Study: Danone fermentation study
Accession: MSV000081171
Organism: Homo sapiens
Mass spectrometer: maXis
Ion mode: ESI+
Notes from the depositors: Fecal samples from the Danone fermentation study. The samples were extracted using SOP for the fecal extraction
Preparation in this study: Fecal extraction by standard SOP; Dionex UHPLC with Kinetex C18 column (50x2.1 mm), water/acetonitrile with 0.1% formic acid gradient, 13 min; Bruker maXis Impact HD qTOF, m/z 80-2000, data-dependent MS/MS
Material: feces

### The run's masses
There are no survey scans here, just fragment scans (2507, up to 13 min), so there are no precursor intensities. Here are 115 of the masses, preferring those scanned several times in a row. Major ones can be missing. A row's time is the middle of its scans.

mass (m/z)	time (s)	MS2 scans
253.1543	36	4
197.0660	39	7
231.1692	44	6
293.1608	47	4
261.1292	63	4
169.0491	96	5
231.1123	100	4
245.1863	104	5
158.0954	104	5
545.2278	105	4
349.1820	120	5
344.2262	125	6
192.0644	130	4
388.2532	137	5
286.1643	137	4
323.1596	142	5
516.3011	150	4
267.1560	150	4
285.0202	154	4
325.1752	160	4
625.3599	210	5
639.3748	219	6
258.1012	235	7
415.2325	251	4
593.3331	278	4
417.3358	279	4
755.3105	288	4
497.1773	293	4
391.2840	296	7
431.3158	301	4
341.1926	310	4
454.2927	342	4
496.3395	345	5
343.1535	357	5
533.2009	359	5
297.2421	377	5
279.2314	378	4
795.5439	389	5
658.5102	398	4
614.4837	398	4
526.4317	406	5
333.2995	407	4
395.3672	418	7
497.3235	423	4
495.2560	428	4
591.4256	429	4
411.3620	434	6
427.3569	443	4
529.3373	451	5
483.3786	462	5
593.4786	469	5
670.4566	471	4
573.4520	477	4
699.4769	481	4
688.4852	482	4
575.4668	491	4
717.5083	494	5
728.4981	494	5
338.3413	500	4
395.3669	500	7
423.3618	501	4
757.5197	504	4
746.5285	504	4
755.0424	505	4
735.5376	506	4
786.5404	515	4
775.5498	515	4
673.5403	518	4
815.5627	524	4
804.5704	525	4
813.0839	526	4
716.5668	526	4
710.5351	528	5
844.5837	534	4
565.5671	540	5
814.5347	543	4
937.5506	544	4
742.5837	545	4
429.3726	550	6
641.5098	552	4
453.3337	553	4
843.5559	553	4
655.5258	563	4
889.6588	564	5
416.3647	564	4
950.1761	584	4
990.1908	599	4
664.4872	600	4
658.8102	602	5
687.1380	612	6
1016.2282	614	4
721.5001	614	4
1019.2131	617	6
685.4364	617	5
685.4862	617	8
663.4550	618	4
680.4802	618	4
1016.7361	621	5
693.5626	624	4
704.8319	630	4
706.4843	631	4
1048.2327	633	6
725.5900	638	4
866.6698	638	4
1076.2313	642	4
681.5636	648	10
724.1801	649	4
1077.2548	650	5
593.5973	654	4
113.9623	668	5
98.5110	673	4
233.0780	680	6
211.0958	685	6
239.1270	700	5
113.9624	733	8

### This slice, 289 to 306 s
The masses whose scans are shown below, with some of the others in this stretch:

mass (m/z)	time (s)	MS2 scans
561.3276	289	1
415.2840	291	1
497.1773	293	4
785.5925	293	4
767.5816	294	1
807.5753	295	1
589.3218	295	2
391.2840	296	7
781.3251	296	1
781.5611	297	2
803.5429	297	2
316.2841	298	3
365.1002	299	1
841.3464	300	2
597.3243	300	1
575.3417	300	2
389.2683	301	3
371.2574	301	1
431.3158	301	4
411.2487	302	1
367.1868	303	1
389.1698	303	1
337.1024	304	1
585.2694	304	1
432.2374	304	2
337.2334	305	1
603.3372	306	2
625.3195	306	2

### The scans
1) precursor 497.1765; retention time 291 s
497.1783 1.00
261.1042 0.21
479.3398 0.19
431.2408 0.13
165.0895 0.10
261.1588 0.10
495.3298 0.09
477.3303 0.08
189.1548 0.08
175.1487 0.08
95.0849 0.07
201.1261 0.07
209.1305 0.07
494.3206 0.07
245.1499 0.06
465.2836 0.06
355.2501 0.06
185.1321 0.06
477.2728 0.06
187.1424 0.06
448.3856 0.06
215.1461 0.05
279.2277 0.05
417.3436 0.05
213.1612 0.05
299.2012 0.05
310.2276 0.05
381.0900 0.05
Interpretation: Ion formula probably C25H30NaO9+. This scan alone may not settle the call.

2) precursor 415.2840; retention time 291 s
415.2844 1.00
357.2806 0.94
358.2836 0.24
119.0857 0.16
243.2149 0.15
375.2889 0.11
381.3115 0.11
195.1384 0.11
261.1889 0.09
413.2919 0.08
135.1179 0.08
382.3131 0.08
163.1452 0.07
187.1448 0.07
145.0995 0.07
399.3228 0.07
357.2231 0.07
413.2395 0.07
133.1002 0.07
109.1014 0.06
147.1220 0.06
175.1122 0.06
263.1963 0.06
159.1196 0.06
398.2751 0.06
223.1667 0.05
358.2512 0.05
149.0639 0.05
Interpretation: Ion formula probably C26H39O4+.

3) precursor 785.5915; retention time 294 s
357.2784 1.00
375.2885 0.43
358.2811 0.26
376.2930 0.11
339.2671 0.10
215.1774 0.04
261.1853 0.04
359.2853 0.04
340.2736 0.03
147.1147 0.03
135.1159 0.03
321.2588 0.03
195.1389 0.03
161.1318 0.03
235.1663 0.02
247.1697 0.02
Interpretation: The ion is C48H81O8+. Class: Steroids and steroid derivatives.
Peak assignments:
339.2671 = C24H35O+
357.2784 = C24H37O2+
375.2885 = C24H39O3+

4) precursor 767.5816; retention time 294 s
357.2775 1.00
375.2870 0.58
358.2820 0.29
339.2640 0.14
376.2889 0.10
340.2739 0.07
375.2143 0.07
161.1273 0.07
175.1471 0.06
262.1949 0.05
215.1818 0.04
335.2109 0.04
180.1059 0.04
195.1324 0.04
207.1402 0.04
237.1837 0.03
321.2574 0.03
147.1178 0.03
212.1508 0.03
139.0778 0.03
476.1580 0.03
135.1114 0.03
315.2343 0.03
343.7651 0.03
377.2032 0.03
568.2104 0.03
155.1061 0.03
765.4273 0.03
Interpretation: [M+H]+ of C48H78O7; a weak lead is CC(CCC(=O)OC1CCC2(C)C(C1)CC(O)C1C2CCC2(C)C(C(C)CCC(=O)O)CCC12)C1CCC2C3CC(O)C4CC(O)CCC4(C)C3CCC12C or something close to it. This scan alone may not settle the call.
Peak assignments:
175.1471 = C13H19+
357.2775 = C24H37O2+
375.2143 = C22H31O5+
375.2870 = C24H39O3+

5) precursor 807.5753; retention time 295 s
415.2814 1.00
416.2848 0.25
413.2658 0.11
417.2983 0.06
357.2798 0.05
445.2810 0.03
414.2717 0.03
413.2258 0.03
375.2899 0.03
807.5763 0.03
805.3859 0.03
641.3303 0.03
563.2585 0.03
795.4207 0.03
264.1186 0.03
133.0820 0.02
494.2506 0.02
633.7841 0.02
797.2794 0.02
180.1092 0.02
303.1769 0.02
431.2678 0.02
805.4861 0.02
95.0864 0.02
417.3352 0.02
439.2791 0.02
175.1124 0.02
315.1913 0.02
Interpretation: The ion is C48H80NaO8+.
Peak assignments:
417.2983 = C26H41O4+
807.5763 = precursor

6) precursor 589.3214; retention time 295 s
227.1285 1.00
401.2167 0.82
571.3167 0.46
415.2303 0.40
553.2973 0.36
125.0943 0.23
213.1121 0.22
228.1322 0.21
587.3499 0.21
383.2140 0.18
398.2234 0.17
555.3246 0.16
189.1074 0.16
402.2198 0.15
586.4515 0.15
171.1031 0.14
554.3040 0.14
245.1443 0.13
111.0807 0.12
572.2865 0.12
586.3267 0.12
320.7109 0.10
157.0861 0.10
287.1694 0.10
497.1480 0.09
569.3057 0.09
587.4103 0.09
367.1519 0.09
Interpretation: The ion is C29H49O12+. This scan alone may not settle the call.

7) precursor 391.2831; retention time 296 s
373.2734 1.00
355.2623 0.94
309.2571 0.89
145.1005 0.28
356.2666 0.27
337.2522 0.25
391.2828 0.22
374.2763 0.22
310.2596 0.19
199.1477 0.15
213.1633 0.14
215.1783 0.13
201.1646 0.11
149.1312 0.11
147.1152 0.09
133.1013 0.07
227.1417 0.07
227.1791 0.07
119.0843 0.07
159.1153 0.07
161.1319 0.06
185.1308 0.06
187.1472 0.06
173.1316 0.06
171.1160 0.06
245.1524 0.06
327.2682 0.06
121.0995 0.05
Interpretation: Putatively 12-Ketolithocholic acid (C24H38O4, [M+H]+): CC(CCC(=O)O)C1CCC2C3CCC4CC(O)CCC4(C)C3CC(=O)C12C.
Peak assignments:
119.0843 = C9H11+
121.0995 = C9H13+
133.1013 = C10H13+
145.1005 = C11H13+
147.1152 = C11H15+
149.1312 = C11H17+
159.1153 = C12H15+
161.1319 = C12H17+
171.1160 = C13H15+
173.1316 = C13H17+
185.1308 = C14H17+
187.1472 = C14H19+
199.1477 = C15H19+ (C9H20O4 lost)
213.1633 = C16H21+ (C8H18O4 lost)
215.1783 = C16H23+ (C8H16O4 lost)
227.1791 = C17H23+ (C7H16O4 lost)
245.1524 = C16H21O2+ (C8H18O2 lost)
309.2571 = C23H33+
327.2682 = C23H35O+ (CH2O2 + H2O lost)
337.2522 = C24H33O+ (3 H2O lost)
355.2623 = C24H35O2+ (2 H2O lost)
373.2734 = C24H37O3+ (H2O lost)
391.2828 = precursor

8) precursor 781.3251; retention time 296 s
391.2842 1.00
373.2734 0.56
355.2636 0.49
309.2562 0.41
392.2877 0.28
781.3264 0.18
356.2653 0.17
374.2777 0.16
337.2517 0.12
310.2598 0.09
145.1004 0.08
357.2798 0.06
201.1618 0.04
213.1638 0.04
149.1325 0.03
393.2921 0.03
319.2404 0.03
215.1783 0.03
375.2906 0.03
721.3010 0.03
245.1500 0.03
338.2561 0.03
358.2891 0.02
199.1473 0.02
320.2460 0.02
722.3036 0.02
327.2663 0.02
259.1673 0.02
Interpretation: Ion formula probably C36H54NaO17+. This scan alone may not settle the call.
Peak assignments:
145.1004 = C11H13+
309.2562 = C23H33+
337.2517 = C24H33O+
373.2734 = C24H37O3+
391.2842 = C24H39O4+
781.3264 = precursor

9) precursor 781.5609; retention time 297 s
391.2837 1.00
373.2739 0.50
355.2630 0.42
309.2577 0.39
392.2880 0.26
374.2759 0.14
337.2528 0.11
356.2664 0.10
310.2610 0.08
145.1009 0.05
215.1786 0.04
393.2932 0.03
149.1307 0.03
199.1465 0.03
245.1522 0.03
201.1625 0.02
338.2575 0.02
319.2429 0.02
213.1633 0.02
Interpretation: Elutes with scan 7, and the two masses fit one molecule, C24H38O4, as [M+H]+ there and [2M+H]+ here. That would make the ion C48H77O8+.
Peak assignments:
145.1009 = C11H13+
215.1786 = C16H23+
355.2630 = C24H35O2+
391.2837 = C24H39O4+

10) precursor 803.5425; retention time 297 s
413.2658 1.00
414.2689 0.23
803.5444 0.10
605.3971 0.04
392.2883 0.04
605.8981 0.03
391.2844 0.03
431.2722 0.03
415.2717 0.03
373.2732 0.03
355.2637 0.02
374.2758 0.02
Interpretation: Elutes with scan 7, and together they fit one molecule, C24H38O4, as [M+H]+ there and [2M+Na]+ here. That would make the ion C48H76NaO8+.
Peak assignments:
605.3971 = C33H58NaO8+ (C15H18 lost)
803.5444 = precursor

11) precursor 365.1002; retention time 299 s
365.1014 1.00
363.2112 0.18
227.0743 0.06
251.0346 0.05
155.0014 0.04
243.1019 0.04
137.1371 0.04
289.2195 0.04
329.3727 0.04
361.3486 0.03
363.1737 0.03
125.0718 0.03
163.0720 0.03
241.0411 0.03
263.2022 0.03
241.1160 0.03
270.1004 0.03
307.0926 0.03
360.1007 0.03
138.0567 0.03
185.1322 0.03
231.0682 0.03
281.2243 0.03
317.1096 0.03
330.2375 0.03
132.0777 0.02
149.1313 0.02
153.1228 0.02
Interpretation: Small ions: 149.1313 C11H17+.

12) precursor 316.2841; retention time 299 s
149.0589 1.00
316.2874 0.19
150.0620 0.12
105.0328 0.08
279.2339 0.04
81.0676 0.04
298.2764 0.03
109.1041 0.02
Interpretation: Ion formula probably C18H38NO3+. This scan alone may not settle the call.

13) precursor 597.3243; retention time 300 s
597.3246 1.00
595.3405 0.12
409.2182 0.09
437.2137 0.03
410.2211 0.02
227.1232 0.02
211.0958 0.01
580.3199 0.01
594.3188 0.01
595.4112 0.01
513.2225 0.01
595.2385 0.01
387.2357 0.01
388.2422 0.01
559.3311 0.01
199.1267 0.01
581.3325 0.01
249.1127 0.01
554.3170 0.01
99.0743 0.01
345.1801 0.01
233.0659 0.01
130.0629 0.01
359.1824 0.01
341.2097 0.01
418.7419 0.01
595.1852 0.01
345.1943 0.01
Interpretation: The ion is C29H50NaO11+. This scan alone may not settle the call.

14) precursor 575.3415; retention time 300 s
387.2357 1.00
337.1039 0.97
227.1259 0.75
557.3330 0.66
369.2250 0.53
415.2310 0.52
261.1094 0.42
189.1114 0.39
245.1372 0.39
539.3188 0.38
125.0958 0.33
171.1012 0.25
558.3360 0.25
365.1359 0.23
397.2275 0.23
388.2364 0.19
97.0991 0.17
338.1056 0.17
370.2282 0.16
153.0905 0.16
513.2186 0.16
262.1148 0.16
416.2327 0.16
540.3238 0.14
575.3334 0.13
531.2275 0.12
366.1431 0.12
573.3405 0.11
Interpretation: Ion formula probably C29H51O11+.
Peak assignments:
125.0958 = C8H13O+
153.0905 = C9H13O2+
171.1012 = C9H15O3+
189.1114 = C9H17O4+
227.1259 = C12H19O4+
245.1372 = C12H21O5+
261.1094 = C15H17O4+
369.2250 = C20H33O6+
387.2357 = C20H35O7+ (C9H16O4 lost)
415.2310 = C21H35O8+ (C8H16O3 lost)
539.3188 = C29H47O9+ (2 H2O lost)
575.3334 = precursor

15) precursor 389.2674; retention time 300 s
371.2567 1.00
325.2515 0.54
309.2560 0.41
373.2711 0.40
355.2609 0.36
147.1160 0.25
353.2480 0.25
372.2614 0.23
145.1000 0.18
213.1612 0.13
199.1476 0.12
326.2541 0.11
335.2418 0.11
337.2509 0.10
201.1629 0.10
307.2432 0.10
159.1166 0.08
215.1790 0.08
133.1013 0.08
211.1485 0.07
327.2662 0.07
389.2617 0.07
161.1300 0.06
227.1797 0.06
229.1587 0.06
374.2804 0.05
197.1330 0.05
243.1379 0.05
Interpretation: The ion is C24H37O4+. Class: Steroids and steroid derivatives.
Peak assignments:
133.1013 = C10H13+
145.1000 = C11H13+
147.1160 = C11H15+
159.1166 = C12H15+
199.1476 = C15H19+ (C9H18O4 lost)
201.1629 = C15H21+ (C9H16O4 lost)
215.1790 = C16H23+ (C8H14O4 lost)
229.1587 = C16H21O+ (C8H16O3 lost)
243.1379 = C16H19O2+ (C8H18O2 lost)
309.2560 = C23H33+ (CH4O4 lost)
325.2515 = C23H33O+ (CH2O2 + H2O lost)
327.2662 = C23H35O+ (CH2O3 lost)
371.2567 = C24H35O3+ (H2O lost)

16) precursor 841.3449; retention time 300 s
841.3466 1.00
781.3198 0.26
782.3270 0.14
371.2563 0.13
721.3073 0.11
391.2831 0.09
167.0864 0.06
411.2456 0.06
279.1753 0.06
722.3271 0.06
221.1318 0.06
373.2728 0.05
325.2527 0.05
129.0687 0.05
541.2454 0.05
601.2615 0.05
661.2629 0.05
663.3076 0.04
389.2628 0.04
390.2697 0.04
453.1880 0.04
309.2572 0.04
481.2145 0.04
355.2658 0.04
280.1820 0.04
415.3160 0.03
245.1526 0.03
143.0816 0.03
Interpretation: Ion formula probably C38H58NaO19+. This scan alone may not settle the call.
Peak assignments:
129.0687 = C10H9+
221.1318 = C17H17+
245.1526 = C16H21O2+
280.1820 = C20H24O+•
309.2572 = C23H33+
371.2563 = C24H35O3+
373.2728 = C24H37O3+
389.2628 = C22H38NaO4+
391.2831 = C24H39O4+
415.3160 = C25H44NaO3+
481.2145 = C26H34NaO7+
661.2629 = C28H46NaO16+ (C10H12O3 lost)
781.3198 = C36H54NaO17+ (C2H4O2 lost)
782.3270 = C36H55NaO17+•
841.3466 = precursor

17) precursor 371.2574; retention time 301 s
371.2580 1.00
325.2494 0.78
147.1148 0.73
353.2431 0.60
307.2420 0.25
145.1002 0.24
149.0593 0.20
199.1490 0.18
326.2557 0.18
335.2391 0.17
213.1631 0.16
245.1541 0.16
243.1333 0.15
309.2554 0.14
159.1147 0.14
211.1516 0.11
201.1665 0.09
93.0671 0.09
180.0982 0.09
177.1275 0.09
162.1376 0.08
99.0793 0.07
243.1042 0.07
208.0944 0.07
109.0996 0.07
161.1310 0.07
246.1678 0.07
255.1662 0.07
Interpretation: The ion is C24H35O3+. This scan alone may not settle the call.

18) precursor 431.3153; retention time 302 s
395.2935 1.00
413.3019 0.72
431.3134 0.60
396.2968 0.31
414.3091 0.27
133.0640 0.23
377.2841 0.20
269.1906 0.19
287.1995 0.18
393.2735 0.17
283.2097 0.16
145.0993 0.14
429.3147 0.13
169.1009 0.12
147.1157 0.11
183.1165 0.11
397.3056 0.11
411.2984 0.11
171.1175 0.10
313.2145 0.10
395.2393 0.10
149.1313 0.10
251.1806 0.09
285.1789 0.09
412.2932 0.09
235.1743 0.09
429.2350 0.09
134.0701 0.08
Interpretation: The ion is C27H43O4+.
Peak assignments:
133.0640 = C9H9O+
147.1157 = C11H15+
149.1313 = C11H17+
169.1009 = C13H13+
183.1165 = C14H15+
287.1995 = C19H27O2+ (C8H16O2 lost)
313.2145 = C21H29O2+ (C6H14O2 lost)
395.2935 = C27H39O2+ (2 H2O lost)
413.3019 = C27H41O3+ (H2O lost)
414.3091 = C27H42O3+•
431.3134 = precursor

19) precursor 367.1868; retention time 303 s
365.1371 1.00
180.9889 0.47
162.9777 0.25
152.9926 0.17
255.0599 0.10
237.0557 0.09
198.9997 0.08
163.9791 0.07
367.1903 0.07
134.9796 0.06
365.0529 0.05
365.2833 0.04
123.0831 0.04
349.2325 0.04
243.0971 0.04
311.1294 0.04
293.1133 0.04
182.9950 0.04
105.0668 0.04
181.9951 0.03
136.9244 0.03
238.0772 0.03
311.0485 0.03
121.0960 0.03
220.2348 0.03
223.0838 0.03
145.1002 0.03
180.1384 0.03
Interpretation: Ion formula probably C16H32O7P+. This scan alone may not settle the call. Some main peaks are unassigned, so the spectrum may be mixed.

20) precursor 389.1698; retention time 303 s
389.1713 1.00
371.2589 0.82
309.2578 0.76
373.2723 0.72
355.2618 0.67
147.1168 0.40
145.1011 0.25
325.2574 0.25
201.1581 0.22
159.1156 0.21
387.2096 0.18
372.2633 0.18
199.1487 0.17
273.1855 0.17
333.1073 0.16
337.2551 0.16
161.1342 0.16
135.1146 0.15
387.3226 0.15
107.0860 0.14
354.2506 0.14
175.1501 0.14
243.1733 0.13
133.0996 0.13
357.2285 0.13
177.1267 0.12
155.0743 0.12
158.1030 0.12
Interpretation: Small ions: 159.1156 C12H15+, 147.1168 C11H15+, 145.1011 C11H13+.

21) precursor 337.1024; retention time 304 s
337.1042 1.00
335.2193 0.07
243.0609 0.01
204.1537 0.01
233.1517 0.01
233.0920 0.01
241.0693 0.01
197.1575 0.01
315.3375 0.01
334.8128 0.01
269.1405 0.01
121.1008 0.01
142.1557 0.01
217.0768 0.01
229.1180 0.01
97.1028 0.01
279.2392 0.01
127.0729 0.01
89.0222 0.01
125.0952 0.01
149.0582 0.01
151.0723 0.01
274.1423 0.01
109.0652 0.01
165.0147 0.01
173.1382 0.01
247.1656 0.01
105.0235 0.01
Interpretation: Small ions: 173.1382 C7H17N4O+, 121.1008 C9H13+, 89.0222 C3H5O3+.

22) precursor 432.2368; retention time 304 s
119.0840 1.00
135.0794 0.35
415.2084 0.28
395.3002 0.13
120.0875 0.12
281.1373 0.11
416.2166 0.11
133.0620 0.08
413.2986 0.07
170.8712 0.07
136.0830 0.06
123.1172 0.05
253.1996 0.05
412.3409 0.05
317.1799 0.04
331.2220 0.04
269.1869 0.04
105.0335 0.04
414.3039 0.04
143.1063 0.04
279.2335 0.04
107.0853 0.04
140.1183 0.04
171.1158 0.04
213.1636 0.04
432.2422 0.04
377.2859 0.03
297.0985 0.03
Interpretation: Ion formula probably C23H31N5NaO2+.
Peak assignments:
119.0840 = C9H11+
133.0620 = C7H10NaO+
135.0794 = C9H11O+
281.1373 = C16H17N4O+ (C7H14NNaO lost)
415.2084 = C23H28N4NaO2+ (NH3 lost)
416.2166 = C23H29N4NaO2+•

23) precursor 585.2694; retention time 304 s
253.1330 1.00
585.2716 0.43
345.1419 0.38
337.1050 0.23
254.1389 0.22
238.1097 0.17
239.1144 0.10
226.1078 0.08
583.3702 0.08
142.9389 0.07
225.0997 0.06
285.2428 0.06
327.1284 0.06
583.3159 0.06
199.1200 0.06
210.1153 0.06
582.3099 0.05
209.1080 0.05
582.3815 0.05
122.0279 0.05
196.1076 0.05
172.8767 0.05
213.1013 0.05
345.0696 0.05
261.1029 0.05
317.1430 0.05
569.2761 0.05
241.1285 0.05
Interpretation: Ion formula probably C33H37N4O6+. Class: Tetrapyrroles and derivatives.
Possible structures for C33H36N4O6 [M+H]+ (probability):
0.11 C=CC1=C(C)C(=Cc2[nH]c(Cc3[nH]c(C=C4NC(=O)C(C)=C4CCC(=O)O)c(CCC(=O)O)c3C)c(C)c2C=C)NC1=O
0.09 C=CC1=C(C)C(=O)NC1=Cc1[nH]c(Cc2[nH]c(C=C3NC(=O)C(C)=C3CCC(=O)O)c(CCC(=O)O)c2C)c(C=C)c1C
0.07 C=C=c1c(C)c(O)[nH]c1=Cc1[nH]c(Cc2[nH]c(C=c3[nH]c(O)c(C)c3=CCC(=O)O)c(CCC(=O)O)c2C)c(C)c1C=C
0.06 C=Cc1c(Cc2[nH]c(C=c3[nH]c(O)c(CCC(=O)O)c3=C)c(C)c2C=C)[nH]c(C=c2[nH]c(O)c(CCC(=O)O)c2=C)c1C
0.67 something else
Peak assignments:
196.1076 = C9H14N3O2+
213.1013 = C13H13N2O+
238.1097 = C15H14N2O+•
241.1285 = C10H17N4O3+
253.1330 = C16H17N2O+
317.1430 = C12H21N4O6+
327.1284 = C13H19N4O6+
345.1419 = C18H21N2O5+
585.2716 = precursor

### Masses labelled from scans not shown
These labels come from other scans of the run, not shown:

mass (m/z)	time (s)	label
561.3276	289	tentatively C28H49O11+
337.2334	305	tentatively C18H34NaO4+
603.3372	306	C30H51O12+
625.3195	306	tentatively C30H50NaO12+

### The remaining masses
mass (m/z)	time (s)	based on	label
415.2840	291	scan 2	tentatively C26H39O4+
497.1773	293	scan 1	tentatively C25H30NaO9+
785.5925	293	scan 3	C48H81O8+
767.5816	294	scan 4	tentatively CC(CCC(=O)OC1CCC2(C)C(C1)CC(O)C1C2CCC2(C)C(C(C)CCC(=O)O)CCC12)C1CCC2C3CC(O)C4CC(O)CCC4(C)C3CCC12C or an isomer, C48H78O7 [M+H]+
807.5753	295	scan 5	C48H80NaO8+
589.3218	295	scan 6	probably C29H49O12+
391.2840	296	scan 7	putatively 12-Ketolithocholic acid, C24H38O4 [M+H]+
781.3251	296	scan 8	tentatively C36H54NaO17+
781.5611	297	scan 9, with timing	probably [2M+H]+ of the molecule that gives 391.2840 (putatively 12-Ketolithocholic acid)
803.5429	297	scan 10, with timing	probably [2M+Na]+ of the molecule that gives 391.2840 (putatively 12-Ketolithocholic acid)
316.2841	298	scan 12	tentatively C18H38NO3+
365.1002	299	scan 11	not assigned
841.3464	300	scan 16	tentatively C38H58NaO19+
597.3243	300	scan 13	probably C29H50NaO11+
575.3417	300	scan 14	tentatively C29H51O11+
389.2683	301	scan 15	C24H37O4+
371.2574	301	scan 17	probably C24H35O3+
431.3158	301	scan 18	C27H43O4+
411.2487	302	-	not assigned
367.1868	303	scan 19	tentatively C16H32O7P+ (the spectrum may be mixed)
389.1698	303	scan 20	not assigned
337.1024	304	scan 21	not assigned
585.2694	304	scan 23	tentatively C33H37N4O6+
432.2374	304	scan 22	tentatively C23H31N5NaO2+

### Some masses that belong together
- At 296 s, 3 masses probably come from one molecule, putatively 12-Ketolithocholic acid (C24H38O4): 391.2840 [M+H]+, 781.5611 [2M+H]+ and 803.5429 [2M+Na]+.